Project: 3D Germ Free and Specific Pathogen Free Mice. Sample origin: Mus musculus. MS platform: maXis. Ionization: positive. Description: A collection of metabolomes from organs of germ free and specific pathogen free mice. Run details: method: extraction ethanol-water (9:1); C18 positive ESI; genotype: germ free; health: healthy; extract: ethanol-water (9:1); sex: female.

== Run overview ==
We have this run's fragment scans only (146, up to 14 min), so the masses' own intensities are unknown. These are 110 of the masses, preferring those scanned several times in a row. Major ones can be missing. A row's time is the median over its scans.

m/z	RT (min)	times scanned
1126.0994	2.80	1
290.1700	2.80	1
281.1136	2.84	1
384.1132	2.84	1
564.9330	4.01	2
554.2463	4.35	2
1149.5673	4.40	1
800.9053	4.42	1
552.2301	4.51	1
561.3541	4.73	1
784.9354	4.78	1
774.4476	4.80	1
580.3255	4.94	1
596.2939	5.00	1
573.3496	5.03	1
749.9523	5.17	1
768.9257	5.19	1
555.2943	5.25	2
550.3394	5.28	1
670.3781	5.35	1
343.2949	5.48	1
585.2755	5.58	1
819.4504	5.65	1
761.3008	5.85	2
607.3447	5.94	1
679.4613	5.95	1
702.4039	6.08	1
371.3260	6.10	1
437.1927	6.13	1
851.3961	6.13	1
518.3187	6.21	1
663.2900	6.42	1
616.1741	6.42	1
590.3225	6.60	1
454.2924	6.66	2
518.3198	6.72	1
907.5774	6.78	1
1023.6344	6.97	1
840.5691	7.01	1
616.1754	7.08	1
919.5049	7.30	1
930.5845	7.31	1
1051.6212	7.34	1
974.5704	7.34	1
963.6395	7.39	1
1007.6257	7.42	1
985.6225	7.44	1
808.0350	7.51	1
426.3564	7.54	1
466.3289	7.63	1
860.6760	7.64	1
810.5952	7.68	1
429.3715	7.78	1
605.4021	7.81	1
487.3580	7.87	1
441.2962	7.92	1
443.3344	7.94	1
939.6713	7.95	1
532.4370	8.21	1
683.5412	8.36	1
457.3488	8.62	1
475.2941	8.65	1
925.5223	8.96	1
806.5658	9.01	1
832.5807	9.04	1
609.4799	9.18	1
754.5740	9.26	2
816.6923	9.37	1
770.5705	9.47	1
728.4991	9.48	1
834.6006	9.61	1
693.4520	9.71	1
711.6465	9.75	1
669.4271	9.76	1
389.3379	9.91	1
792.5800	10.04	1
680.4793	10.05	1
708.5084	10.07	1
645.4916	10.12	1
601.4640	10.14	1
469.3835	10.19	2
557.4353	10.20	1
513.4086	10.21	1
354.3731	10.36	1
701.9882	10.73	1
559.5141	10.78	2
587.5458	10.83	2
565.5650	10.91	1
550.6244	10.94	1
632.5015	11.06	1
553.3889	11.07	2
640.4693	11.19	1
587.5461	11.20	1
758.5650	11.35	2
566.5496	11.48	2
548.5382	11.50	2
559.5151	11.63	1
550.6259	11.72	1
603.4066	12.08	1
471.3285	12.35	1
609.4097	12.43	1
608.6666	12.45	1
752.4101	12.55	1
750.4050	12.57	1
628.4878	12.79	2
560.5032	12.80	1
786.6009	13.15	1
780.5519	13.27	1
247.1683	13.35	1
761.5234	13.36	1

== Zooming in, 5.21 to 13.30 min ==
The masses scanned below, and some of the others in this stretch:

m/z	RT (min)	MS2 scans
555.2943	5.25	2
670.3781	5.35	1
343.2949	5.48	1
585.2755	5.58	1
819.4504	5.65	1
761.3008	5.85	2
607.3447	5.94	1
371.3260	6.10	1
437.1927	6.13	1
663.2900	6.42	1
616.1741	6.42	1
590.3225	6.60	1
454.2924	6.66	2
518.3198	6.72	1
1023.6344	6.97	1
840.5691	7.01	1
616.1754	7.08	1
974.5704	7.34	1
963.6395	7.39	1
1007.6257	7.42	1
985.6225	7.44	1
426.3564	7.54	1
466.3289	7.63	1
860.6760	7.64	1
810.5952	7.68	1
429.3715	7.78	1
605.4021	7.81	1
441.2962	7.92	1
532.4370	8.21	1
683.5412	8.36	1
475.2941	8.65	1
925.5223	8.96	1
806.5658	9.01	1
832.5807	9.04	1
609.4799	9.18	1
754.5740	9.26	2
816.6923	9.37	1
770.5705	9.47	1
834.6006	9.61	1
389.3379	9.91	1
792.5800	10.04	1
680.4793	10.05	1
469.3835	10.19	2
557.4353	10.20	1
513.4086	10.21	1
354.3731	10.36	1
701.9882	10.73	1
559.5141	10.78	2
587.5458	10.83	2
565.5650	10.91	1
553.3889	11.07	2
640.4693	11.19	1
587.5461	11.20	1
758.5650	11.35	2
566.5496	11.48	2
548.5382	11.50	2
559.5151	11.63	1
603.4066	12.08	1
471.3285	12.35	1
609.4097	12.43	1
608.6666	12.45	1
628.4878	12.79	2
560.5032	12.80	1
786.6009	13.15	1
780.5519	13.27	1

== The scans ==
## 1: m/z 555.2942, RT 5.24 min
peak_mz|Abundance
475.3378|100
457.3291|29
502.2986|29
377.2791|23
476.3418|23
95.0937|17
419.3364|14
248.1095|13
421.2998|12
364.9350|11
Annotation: Tentative composition C27H48NaO8S+. Confidence 0.67. Class: Steroids and steroid derivatives.
Annotated peaks:
- 502.2986 = C26H46O7S+•
- 475.3378 = C27H48NaO5+ (SO3 lost)
- 457.3291 = C27H46NaO4+ (H2O4S lost)
- 421.2998 = C22H45O5S+
- 419.3364 = C23H47O6+

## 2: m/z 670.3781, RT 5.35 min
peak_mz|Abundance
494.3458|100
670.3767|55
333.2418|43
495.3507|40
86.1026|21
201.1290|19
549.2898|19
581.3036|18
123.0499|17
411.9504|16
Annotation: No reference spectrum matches. No confident formula. Neutral losses: C6H8O6 to 494.3458.

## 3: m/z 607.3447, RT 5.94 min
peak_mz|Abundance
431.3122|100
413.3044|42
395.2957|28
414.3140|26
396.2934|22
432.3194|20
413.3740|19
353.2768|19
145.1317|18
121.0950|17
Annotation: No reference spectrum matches. No confident formula. Neutral losses: C6H8O6 to 431.3122.

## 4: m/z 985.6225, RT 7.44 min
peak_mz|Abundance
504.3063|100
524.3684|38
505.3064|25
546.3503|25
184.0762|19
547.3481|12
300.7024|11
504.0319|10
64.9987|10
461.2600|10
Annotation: Tentative composition C46H96N2NaO14P2+. This scan alone may not settle the call. Confidence 0.77.
Annotated peaks:
- 184.0762 = C12H10NO+

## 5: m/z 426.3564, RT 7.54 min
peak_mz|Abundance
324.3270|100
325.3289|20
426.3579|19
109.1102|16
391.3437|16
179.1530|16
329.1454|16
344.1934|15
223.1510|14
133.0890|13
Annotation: Tentative composition C25H48NO4+. Some main peaks are unassigned, so the spectrum may be mixed.

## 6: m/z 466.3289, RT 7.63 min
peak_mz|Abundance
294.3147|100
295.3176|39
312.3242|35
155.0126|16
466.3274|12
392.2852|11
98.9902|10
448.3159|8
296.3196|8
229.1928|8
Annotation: Probably LPE O-18:1, C23H48NO6P, as [M+H]+. Confidence 0.74.
Annotated peaks:
- 466.3274 = C23H49NO6P+ (precursor)
- 448.3159 = C23H47NO5P+ (H2O lost)
- 312.3242 = C20H42NO+
- 294.3147 = C20H40N+

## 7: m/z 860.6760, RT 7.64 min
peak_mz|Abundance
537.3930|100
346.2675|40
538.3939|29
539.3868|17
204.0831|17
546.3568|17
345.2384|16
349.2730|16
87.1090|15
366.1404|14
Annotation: Tentative composition C55H90NO6+.

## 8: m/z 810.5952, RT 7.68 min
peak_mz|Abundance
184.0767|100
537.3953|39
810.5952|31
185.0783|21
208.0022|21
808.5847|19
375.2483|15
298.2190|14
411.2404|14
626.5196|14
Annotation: A weak lead: PC 38:4, C46H84NO8P, [M+H]+. This scan alone may not settle the call. Confidence 0.63.
Annotated peaks:
- 810.5952 = C46H85NO8P+ (precursor)
- 537.3953 = C31H56NO4P+•
- 184.0767 = C12H10NO+

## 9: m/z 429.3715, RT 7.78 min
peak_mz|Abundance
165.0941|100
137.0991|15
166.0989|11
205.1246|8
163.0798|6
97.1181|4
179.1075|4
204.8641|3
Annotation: Ion formula C29H49O2+; adduct and structure open. This scan alone may not settle the call. Some main peaks are unassigned, so the spectrum may be mixed.

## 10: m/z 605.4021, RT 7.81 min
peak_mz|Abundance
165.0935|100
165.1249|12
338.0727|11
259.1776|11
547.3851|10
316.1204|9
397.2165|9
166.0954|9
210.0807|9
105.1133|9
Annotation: Tentative composition C35H57O8+. This scan alone may not settle the call. Some main peaks are unassigned, so the spectrum may be mixed.

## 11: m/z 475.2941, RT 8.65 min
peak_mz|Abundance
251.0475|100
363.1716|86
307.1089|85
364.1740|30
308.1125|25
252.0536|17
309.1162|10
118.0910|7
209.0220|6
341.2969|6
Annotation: [M+H]+ of C28H43O4P; best candidate, uncertain: bis(2,4-ditert-butylphenyl) hydrogen phosphate, CC(C)(C)c1ccc(OP(=O)(O)Oc2ccc(C(C)(C)C)cc2C(C)(C)C)c(C(C)(C)C)c1. Confidence 0.68. Class: Organic phosphoric acids and derivatives.
Candidates for C28H43O4P [M+H]+, with the chance of each:
- 0.68 bis(2,4-ditert-butylphenyl) hydrogen phosphate, CC(C)(C)c1ccc(OP(=O)(O)Oc2ccc(C(C)(C)C)cc2C(C)(C)C)c(C(C)(C)C)c1
- 0.32 something else
Annotated peaks:
- 363.1716 = C20H28O4P+
- 307.1089 = C16H20O4P+

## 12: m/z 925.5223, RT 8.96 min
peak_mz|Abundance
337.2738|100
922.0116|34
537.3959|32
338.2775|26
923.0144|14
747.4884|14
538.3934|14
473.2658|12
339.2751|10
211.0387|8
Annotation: [M+H]+ of C45H82O15P2; probably CCCCCC=CCC=CCCCCCCCC(=O)OCC(O)COP(=O)(O)OCC(O)COP(=O)(O)OCC(O)COC(=O)CCCCCCCC=CCC=CCCCCC or a near isomer. This scan alone may not settle the call. Confidence 0.70.
Candidates for C45H82O15P2 [M+H]+, with the chance of each:
- 0.31 CCCCCC=CCC=CCCCCCCCC(=O)OCC(O)COP(=O)(O)OCC(O)COP(=O)(O)OCC(O)COC(=O)CCCCCCCC=CCC=CCCCCC
- 0.04 DLCL 36:4, CCCCCC=CC=CCCCCCCCCC(=O)OCC(O)COP(=O)(O)OCC(O)COP(=O)(O)OCC(O)COC(=O)CCCCCCCCC=CC=CCCCCC
- 0.03 CCC=CCC=CCC=CCCCCCCCC(=O)OCC(O)COP(=O)(O)OCC(O)COP(=O)(O)OCC(O)COC(=O)CCCCCCCC=CCCCCCCCC
- 0.62 something else
Annotated peaks:
- 337.2738 = C21H37O3+
- 211.0387 = C13H7O3+

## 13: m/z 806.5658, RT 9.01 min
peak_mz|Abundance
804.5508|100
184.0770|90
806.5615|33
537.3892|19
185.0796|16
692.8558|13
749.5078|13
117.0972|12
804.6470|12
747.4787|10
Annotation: Tentative composition C46H81NO8P+.

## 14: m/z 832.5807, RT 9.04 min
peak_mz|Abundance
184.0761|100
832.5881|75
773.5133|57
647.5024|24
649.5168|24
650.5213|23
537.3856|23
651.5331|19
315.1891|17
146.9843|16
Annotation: Tentative composition C46H84NNaO8P+. Confidence 0.74. Class: Glycerophospholipids.
Annotated peaks:
- 832.5881 = C46H84NNaO8P+ (precursor)
- 773.5133 = C43H75NaO8P+ (C3H9N lost)
- 650.5213 = C37H74NNaO4P+
- 184.0761 = C12H10NO+
- 146.9843 = C4H4O4P+

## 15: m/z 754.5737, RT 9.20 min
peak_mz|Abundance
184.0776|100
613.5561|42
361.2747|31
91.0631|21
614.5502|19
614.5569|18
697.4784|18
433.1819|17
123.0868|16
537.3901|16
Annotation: Tentative composition C43H81NO7P+.

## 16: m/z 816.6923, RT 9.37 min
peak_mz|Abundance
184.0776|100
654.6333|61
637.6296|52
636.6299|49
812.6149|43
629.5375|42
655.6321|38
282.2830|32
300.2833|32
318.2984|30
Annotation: Tentative composition C47H94NO9+.

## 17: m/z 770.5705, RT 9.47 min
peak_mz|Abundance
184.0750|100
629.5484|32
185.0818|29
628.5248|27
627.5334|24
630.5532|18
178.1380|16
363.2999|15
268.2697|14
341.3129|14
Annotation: Tentative composition C43H81NO8P+. Confidence 0.81. Class: Glycerophospholipids.
Annotated peaks:
- 629.5484 = C41H73O4+
- 627.5334 = C41H71O4+
- 185.0818 = C9H13O4+
- 184.0750 = C12H10NO+

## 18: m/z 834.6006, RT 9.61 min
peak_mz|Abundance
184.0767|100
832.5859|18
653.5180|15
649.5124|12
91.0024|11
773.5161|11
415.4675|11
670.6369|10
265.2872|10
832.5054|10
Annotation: Probably PC 40:6, C48H84NO8P, as [M+H]+. Confidence 0.77.
Annotated peaks:
- 184.0767 = C12H10NO+
- 91.0024 = C2H3O4+

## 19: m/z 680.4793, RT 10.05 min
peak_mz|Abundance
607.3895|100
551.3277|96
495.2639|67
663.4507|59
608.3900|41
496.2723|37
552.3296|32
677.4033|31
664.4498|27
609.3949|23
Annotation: Tentative composition C42H67NO4P+. Confidence 0.57. Class: Organic phosphoric acids and derivatives.
Annotated peaks:
- 664.4498 = C41H63NO4P+ (CH4 lost)
- 663.4507 = C42H64O4P+ (NH3 lost)
- 607.3895 = C38H56O4P+ (C4H11N lost)
- 551.3277 = C34H48O4P+
- 496.2723 = C30H41O4P+•
- 495.2639 = C30H40O4P+

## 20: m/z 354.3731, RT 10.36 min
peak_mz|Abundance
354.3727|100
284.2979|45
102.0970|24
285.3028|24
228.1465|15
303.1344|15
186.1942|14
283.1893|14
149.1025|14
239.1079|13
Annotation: Ion formula C23H48NO+; adduct and structure open. This scan alone may not settle the call. Some main peaks are unassigned, so the spectrum may be mixed.

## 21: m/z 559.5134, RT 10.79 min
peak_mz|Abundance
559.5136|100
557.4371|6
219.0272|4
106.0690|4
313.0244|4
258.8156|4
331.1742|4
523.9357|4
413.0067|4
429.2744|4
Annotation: Tentative composition C34H68N2NaO2+. Another ion of the same compound would help confirm this.

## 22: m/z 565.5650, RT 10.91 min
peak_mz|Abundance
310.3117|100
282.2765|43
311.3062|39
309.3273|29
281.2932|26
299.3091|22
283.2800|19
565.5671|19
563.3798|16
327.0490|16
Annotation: Tentative composition C36H73N2O2+. Some main peaks are unassigned, so the spectrum may be mixed.

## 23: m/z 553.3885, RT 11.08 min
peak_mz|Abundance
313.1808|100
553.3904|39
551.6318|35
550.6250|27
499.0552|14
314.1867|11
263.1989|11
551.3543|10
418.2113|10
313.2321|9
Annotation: Tentatively vitamin e succinate, Cc1c(C)c2c(c(C)c1OC(=O)CCC(=O)O)CCC(C)(CCCC(C)CCCC(C)CCCC(C)C)O2 or a related isomer (C33H54O5, [M+Na]+). This scan alone may not settle the call. Confidence 0.56.
Annotated peaks:
- 553.3904 = C33H54NaO5+ (precursor)
- 313.1808 = C20H25O3+
- 263.1989 = C15H28NaO2+

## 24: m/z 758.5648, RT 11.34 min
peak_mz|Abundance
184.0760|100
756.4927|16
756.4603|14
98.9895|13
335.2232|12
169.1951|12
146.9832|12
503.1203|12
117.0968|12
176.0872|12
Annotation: Likely formula C42H80NO8P ([M+H]+, ion C42H81NO8P+). This scan alone may not settle the call. Confidence 0.91.
Annotated peaks:
- 335.2232 = C20H31O4+
- 184.0760 = C12H10NO+
- 169.1951 = C12H25+
- 146.9832 = C4H4O4P+

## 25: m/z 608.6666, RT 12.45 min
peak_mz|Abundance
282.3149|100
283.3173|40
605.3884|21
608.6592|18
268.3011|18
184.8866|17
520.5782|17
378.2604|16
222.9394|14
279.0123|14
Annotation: Tentative composition C41H86NO+. This scan alone may not settle the call. Some main peaks are unassigned, so the spectrum may be mixed.

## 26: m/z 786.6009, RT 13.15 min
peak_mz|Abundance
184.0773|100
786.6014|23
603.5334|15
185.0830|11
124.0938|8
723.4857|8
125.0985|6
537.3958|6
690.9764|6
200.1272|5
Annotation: Ion formula C44H85NO8P+; adduct and structure open.

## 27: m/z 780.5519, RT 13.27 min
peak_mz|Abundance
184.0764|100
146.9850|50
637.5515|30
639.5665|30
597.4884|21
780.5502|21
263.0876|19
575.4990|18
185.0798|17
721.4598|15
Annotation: Probably PC 36:5, C44H78NO8P, as [M+H]+. Confidence 0.74.
Annotated peaks:
- 780.5502 = C44H79NO8P+ (precursor)
- 637.5515 = C43H73O3+
- 263.0876 = C7H20O8P+
- 184.0764 = C12H10NO+
- 146.9850 = C4H4O4P+

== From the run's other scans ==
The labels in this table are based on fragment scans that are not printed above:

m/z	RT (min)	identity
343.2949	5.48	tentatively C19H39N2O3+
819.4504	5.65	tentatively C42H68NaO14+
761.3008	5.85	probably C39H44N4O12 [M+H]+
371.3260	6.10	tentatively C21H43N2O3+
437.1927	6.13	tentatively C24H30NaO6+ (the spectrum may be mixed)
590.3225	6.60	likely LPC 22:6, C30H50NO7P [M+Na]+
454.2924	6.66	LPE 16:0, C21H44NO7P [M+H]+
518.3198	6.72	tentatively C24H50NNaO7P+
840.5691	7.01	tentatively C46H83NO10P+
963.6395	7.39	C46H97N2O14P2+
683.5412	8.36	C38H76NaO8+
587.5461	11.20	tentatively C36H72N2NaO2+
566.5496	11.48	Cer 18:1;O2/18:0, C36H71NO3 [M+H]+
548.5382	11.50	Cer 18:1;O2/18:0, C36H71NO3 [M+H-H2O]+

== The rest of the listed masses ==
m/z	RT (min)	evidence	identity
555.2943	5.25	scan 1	tentatively C27H48NaO8S+
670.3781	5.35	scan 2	no label
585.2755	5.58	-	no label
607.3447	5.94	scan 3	no label
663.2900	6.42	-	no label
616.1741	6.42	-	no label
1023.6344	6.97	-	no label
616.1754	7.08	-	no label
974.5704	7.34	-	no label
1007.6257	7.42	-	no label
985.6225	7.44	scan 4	tentatively C46H96N2NaO14P2+
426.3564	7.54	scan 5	tentatively C25H48NO4+ (the spectrum may be mixed)
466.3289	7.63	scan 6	likely LPE O-18:1, C23H48NO6P [M+H]+
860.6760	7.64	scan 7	tentatively C55H90NO6+
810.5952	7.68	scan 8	tentatively PC 38:4, C46H84NO8P [M+H]+
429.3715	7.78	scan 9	probably C29H49O2+ (the spectrum may be mixed)
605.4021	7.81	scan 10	tentatively C35H57O8+ (the spectrum may be mixed)
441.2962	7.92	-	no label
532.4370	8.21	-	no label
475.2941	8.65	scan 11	tentatively bis(2,4-ditert-butylphenyl) hydrogen phosphate, C28H43O4P [M+H]+, usually a lab contaminant
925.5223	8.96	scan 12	likely CCCCCC=CCC=CCCCCCCCC(=O)OCC(O)COP(=O)(O)OCC(O)COP(=O)(O)OCC(O)COC(=O)CCCCCCCC=CCC=CCCCCC or an isomer, C45H82O15P2 [M+H]+
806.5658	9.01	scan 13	tentatively C46H81NO8P+
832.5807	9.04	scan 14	tentatively C46H84NNaO8P+
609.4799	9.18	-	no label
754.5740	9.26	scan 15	tentatively C43H81NO7P+
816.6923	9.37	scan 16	tentatively C47H94NO9+
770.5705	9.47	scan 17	tentatively C43H81NO8P+
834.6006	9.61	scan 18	likely PC 40:6, C48H84NO8P [M+H]+
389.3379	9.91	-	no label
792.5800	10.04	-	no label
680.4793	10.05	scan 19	tentatively C42H67NO4P+
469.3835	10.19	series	likely an ethoxylated polymer, one of a series 44.026 Da apart in neutral mass
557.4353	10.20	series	likely an ethoxylated polymer, one of a series 44.026 Da apart in neutral mass
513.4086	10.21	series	likely an ethoxylated polymer, one of a series 44.026 Da apart in neutral mass
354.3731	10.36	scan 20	probably C23H48NO+ (the spectrum may be mixed)
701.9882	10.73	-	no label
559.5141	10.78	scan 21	tentatively C34H68N2NaO2+
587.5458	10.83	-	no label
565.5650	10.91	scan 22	tentatively C36H73N2O2+ (the spectrum may be mixed)
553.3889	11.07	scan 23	tentatively vitamin e succinate or an isomer, C33H54O5 [M+Na]+
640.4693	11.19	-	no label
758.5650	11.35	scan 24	probably C42H80NO8P [M+H]+
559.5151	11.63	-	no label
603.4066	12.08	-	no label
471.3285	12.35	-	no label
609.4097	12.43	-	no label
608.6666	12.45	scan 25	tentatively C41H86NO+ (the spectrum may be mixed)
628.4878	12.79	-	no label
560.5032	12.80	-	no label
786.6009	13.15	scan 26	probably C44H85NO8P+
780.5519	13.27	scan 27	likely PC 36:5, C44H78NO8P [M+H]+